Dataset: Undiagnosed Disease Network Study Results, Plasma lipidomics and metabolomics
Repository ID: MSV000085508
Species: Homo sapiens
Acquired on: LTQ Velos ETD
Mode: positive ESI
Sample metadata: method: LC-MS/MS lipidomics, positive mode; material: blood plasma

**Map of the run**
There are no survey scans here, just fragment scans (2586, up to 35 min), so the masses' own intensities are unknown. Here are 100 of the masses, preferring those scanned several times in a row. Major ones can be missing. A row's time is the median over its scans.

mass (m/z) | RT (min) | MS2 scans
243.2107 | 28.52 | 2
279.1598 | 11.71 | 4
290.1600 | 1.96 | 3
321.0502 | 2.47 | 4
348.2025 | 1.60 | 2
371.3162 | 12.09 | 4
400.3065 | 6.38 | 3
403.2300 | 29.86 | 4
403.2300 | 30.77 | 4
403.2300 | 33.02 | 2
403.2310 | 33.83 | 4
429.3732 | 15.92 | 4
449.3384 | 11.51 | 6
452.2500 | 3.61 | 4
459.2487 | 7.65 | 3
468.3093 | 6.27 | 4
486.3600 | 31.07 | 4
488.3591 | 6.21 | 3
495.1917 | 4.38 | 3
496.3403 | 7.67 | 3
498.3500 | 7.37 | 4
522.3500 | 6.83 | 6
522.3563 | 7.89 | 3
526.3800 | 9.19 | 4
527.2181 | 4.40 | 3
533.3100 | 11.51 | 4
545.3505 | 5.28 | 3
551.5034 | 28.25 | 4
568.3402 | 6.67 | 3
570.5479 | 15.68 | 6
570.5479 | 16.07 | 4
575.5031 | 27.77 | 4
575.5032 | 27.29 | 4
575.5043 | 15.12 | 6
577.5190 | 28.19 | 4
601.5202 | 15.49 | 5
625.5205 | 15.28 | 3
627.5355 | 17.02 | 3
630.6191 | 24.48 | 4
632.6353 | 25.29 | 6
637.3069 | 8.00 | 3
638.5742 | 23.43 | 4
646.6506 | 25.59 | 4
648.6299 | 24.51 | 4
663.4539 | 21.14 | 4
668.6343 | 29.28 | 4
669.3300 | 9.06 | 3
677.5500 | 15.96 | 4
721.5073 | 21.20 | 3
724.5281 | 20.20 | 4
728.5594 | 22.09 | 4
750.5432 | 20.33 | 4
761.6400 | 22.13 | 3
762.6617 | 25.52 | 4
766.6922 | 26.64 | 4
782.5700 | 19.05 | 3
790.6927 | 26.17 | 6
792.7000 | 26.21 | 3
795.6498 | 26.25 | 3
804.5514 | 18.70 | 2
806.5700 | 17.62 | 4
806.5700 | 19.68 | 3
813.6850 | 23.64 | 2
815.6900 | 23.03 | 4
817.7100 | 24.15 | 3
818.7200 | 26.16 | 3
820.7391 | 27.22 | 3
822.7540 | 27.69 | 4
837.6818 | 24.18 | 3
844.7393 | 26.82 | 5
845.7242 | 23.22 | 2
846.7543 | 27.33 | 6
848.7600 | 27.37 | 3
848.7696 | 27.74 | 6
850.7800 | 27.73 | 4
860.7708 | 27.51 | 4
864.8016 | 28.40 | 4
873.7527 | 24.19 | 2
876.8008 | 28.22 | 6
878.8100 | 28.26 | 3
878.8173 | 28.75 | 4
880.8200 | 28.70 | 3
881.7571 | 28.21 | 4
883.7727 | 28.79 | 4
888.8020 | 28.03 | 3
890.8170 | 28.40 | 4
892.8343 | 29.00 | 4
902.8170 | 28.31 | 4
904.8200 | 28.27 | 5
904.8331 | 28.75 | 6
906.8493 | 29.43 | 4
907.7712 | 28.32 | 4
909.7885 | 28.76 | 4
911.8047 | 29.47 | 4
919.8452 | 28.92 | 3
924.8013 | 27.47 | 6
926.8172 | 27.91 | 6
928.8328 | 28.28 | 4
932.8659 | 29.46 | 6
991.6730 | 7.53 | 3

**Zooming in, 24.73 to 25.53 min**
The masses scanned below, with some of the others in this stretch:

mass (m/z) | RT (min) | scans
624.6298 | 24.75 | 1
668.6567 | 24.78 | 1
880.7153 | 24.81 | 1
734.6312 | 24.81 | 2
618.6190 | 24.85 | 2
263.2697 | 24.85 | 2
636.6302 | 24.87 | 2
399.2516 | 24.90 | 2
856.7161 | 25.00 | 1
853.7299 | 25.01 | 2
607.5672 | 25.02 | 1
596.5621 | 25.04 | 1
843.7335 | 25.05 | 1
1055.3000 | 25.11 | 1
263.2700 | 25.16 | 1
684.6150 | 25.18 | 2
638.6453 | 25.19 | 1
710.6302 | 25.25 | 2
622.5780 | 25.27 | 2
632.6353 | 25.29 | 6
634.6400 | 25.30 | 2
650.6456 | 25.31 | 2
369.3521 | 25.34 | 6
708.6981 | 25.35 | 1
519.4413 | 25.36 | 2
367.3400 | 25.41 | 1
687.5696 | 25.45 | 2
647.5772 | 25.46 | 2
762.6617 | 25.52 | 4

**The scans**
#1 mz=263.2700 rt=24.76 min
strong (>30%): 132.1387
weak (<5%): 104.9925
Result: Tentative composition C14H35N2O2+. Confidence 0.74.
Peaks:
m/z 132.1387 C7H18NO+

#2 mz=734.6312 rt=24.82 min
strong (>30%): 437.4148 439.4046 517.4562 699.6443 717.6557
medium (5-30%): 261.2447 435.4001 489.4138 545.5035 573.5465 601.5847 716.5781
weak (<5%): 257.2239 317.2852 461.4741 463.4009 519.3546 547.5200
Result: Tentative composition C45H84NO6+. A better scan would help confirm this. Some main peaks are unassigned, so the spectrum may be mixed.

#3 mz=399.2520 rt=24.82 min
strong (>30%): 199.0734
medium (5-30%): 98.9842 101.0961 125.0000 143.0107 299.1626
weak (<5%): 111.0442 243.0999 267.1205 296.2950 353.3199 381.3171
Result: [M+H]+ of C18H39O7P. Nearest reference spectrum Tri(butoxyethyl)phosphate, CCCCOCCOP(=O)(OCCOCCCC)OCCOCCCC; the fit is partial, so an isomer is as likely. Compound class: Organic phosphoric acids and derivatives.
Peaks:
m/z 299.1626 C12H28O6P+
m/z 243.0999 C8H20O6P+
m/z 199.0734 C6H16O5P+
m/z 143.0107 C2H8O5P+
m/z 125.0000 C2H6O4P+
m/z 101.0961 C6H13O+
m/z 98.9842 H4O4P+

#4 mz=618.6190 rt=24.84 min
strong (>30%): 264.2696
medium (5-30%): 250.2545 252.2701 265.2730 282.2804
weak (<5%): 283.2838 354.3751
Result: The ion is C41H80NO2+. Confidence 1.00. Class: Sphingolipids.
Peaks:
m/z 282.2804 C18H36NO+
m/z 264.2696 C18H34N+
m/z 252.2701 C17H34N+
m/z 250.2545 C17H32N+

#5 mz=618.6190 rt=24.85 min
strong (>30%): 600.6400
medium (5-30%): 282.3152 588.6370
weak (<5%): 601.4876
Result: Reads as inorganic or metal-containing ion. Confidence 0.80.

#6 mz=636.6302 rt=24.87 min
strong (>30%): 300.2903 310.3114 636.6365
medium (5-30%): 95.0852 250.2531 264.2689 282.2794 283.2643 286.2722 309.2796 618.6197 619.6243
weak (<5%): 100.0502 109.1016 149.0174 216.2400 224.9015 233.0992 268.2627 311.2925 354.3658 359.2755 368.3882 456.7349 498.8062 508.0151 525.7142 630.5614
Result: Fragments are those of a ceramide. Mass fits Cer 18:1;O2/23:0, C41H81NO3, as [M+H]+.
Peaks:
m/z 636.6365 C41H82NO3+ precursor
m/z 618.6197 C41H80NO2+
m/z 368.3882 C24H50NO+
m/z 310.3114 C20H40NO+
m/z 309.2796 C20H37O2+
m/z 300.2903 C18H38NO2+
m/z 283.2643 C18H35O2+
m/z 282.2794 C18H36NO+
m/z 268.2627 C17H34NO+
m/z 264.2689 C18H34N+
m/z 250.2531 C17H32N+
m/z 109.1016 C8H13+
m/z 95.0852 C7H11+

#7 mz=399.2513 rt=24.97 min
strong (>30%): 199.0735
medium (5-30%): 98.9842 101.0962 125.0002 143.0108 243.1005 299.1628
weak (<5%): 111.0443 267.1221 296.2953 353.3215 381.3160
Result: Tentative: Tri(butoxyethyl)phosphate (C18H39O7P, [M+H]+), CCCCOCCOP(=O)(OCCOCCCC)OCCOCCCC, or a close isomer. (Organic acids and derivatives > Organic phosphoric acids and derivatives).
Peaks:
m/z 299.1628 C12H28O6P+
m/z 243.1005 C8H20O6P+
m/z 199.0735 C6H16O5P+
m/z 143.0108 C2H8O5P+
m/z 125.0002 C2H6O4P+
m/z 101.0962 C6H13O+
m/z 98.9842 H4O4P+

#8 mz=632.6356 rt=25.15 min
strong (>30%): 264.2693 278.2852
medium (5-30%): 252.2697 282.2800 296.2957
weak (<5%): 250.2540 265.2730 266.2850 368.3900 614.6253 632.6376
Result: Lipid: Cer 42:1;O2 (C42H83NO3, [M+H-H2O]+). Sum composition; the individual chains are not resolved.
Peaks:
m/z 632.6376 C42H82NO2+ precursor
m/z 296.2957 C19H38NO+
m/z 282.2800 C18H36NO+
m/z 278.2852 C19H36N+
m/z 266.2850 C18H36N+
m/z 264.2693 C18H34N+
m/z 252.2697 C17H34N+

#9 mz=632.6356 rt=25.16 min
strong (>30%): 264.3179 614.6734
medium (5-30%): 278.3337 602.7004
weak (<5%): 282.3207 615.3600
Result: The ion is C42H82NO2+. A better scan would help confirm this. Some main peaks are unassigned, so the spectrum may be mixed.

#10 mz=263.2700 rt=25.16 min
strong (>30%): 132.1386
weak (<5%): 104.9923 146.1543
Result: Tentative composition C14H35N2O2+. Confidence 0.74.
Peaks:
m/z 132.1386 C7H18NO+

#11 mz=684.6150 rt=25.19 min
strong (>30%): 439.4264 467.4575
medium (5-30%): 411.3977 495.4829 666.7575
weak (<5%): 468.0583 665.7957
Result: The ion is C41H82NO6+. A better scan would help confirm this.

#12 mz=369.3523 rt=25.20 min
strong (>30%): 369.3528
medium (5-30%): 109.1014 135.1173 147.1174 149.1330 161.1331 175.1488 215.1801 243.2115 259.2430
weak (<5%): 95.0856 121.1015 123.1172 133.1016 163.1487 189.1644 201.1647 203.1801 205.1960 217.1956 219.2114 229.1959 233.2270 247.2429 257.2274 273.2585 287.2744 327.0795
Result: The ion is C27H45+. Confidence 1.00. Class: Steroids and steroid derivatives.
Peaks:
m/z 369.3528 C27H45+ precursor
m/z 287.2744 C21H35+
m/z 273.2585 C20H33+
m/z 259.2430 C19H31+
m/z 257.2274 C19H29+
m/z 247.2429 C18H31+
m/z 243.2115 C18H27+
m/z 233.2270 C17H29+
m/z 229.1959 C17H25+
m/z 219.2114 C16H27+
m/z 217.1956 C16H25+
m/z 215.1801 C16H23+
m/z 205.1960 C15H25+
m/z 203.1801 C15H23+
m/z 201.1647 C15H21+
m/z 189.1644 C14H21+
m/z 175.1488 C13H19+
m/z 163.1487 C12H19+
m/z 161.1331 C12H17+
m/z 149.1330 C11H17+
m/z 147.1174 C11H15+
m/z 135.1173 C10H15+
m/z 133.1016 C10H13+
m/z 123.1172 C9H15+
m/z 121.1015 C9H13+
m/z 109.1014 C8H13+
m/z 95.0856 C7H11+

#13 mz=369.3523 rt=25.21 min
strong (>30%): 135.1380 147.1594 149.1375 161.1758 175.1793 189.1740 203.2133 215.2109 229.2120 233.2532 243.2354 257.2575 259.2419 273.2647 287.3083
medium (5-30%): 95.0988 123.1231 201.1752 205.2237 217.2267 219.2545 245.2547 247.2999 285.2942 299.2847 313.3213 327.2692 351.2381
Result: The ion is C27H45+. A better scan would help confirm this. Some main peaks are unassigned, so the spectrum may be mixed.

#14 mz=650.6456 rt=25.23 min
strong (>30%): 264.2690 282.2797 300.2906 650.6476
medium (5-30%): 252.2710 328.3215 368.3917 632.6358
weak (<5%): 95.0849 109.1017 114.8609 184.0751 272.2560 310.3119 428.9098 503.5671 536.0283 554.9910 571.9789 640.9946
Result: Comes out with scan 8, and together they fit one molecule, C42H83NO3, as [M+H-H2O]+ there and [M+H]+ here. ceramide; Cer 18:1;O2/24:0; C42H83NO3; [M+H]+. Double-bond positions are not determined.
Peaks:
m/z 650.6476 C42H84NO3+ precursor
m/z 632.6358 C42H82NO2+
m/z 328.3215 C20H42NO2+
m/z 310.3119 C20H40NO+
m/z 300.2906 C18H38NO2+
m/z 282.2797 C18H36NO+
m/z 264.2690 C18H34N+
m/z 95.0849 C7H11+

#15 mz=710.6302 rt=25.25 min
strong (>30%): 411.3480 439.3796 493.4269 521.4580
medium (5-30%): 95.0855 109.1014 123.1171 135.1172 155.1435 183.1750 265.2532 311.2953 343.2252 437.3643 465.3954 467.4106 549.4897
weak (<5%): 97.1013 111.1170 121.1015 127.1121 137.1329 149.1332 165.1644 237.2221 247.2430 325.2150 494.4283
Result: Lipid: TG 40:1 (C43H80O6, [M+NH4]+).
Peaks:
m/z 549.4897 C35H65O4+
m/z 521.4580 C33H61O4+
m/z 493.4269 C31H57O4+
m/z 467.4106 C29H55O4+
m/z 465.3954 C29H53O4+
m/z 439.3796 C27H51O4+
m/z 437.3643 C27H49O4+
m/z 411.3480 C25H47O4+
m/z 311.2953 C20H39O2+
m/z 265.2532 C18H33O+
m/z 237.2221 C16H29O+
m/z 183.1750 C12H23O+
m/z 155.1435 C10H19O+
m/z 137.1329 C10H17+
m/z 135.1172 C10H15+
m/z 123.1171 C9H15+
m/z 121.1015 C9H13+
m/z 109.1014 C8H13+
m/z 97.1013 C7H13+
m/z 95.0855 C7H11+

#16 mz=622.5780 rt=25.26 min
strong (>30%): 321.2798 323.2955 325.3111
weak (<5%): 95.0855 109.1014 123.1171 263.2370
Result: C39H76NO4+; most likely C39H72O4 as [M+NH4]+. No structure assigned. Confidence 0.99. Class: Fatty Acyls.
Ranked candidates for C39H72O4 [M+NH4]+:
CCCCCC=CCC=CCCCCCCCC(=O)OC(C)COC(=O)CCCCCCCCCCCCCCCCC (in silico): 11%
CCCCCC=CCC=CCCCCCCCC(=O)OCCCOC(=O)CCCCCCCCCCCCCCCCC (in silico): 6%
something else: 83%
Peaks:
m/z 325.3111 C21H41O2+
m/z 323.2955 C21H39O2+
m/z 321.2798 C21H37O2+
m/z 95.0855 C7H11+

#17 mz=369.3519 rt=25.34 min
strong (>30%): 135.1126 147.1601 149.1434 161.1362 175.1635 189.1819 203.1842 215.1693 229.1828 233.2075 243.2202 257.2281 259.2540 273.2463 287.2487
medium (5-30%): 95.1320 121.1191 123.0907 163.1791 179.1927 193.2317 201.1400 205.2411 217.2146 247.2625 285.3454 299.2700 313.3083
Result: The ion is C27H45+. A better scan would help confirm this. Some main peaks are unassigned, so the spectrum may be mixed.

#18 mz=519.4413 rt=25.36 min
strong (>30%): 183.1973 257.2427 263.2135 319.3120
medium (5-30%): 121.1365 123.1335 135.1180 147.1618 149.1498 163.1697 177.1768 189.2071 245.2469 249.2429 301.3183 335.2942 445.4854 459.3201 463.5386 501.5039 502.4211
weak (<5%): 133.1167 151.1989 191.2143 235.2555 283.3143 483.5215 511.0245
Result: Tentative composition C33H59O4+. A better scan would help confirm this.

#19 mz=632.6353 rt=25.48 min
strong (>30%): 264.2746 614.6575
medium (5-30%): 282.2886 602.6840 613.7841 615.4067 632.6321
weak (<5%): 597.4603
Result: Tentative composition C42H82NO2+. A better scan would help confirm this. Some main peaks are unassigned, so the spectrum may be mixed.

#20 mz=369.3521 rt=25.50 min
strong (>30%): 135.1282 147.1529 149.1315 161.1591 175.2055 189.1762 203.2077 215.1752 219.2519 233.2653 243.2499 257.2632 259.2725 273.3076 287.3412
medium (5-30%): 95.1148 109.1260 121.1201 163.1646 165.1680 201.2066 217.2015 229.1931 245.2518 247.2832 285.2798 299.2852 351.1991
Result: Tentative composition C27H45+. A better scan would help confirm this. Some main peaks are unassigned, so the spectrum may be mixed.

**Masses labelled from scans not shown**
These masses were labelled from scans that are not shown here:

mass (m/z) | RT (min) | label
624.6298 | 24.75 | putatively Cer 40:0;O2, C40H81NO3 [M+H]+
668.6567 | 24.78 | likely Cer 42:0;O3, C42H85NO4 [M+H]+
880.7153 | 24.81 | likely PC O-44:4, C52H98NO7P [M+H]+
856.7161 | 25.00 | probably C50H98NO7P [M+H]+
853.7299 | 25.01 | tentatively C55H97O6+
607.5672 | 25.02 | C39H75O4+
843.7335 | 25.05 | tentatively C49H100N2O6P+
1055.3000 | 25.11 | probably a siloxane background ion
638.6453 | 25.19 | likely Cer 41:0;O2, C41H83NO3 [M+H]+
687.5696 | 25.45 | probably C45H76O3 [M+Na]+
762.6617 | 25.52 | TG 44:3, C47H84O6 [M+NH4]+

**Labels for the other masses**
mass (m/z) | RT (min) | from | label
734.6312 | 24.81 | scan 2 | tentatively C45H84NO6+ (the spectrum may be mixed)
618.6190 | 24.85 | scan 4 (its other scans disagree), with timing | probably [M+H-H2O]+ of the molecule that gives 636.6302 (Cer 18:1;O2/23:0)
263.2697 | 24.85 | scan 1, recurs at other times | tentatively C14H35N2O2+ (perhaps background, or a peak's tail)
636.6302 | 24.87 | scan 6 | Cer 18:1;O2/23:0, C41H81NO3 [M+H]+
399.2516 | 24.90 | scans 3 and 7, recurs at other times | tentatively Tri(butoxyethyl)phosphate or an isomer, C18H39O7P [M+H]+, usually a lab contaminant (perhaps background, or a peak's tail)
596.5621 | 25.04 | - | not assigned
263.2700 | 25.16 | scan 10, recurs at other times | tentatively C14H35N2O2+ (perhaps background, or a peak's tail)
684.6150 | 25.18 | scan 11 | probably C41H82NO6+
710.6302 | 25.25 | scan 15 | TG 40:1, C43H80O6 [M+NH4]+
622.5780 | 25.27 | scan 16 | probably C39H72O4 [M+NH4]+
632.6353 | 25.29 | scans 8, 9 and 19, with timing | probably [M+H-H2O]+ of the molecule that gives 650.6456 (Cer 18:1;O2/24:0)
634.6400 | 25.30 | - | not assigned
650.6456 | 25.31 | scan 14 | Cer 18:1;O2/24:0, C42H83NO3 [M+H]+
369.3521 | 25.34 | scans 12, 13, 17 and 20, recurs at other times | C27H45+ (perhaps background, or a peak's tail)
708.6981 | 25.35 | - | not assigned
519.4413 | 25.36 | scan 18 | tentatively C33H59O4+
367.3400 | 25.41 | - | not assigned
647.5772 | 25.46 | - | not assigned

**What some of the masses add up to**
- At 24.87 min, 2 masses probably come from one molecule, Cer 18:1;O2/23:0 (C41H81NO3): 636.6302 [M+H]+ and 618.6190 [M+H-H2O]+.
- At 25.31 min, 2 masses probably come from one molecule, Cer 18:1;O2/24:0 (C42H83NO3): 650.6456 [M+H]+ and 632.6353 [M+H-H2O]+.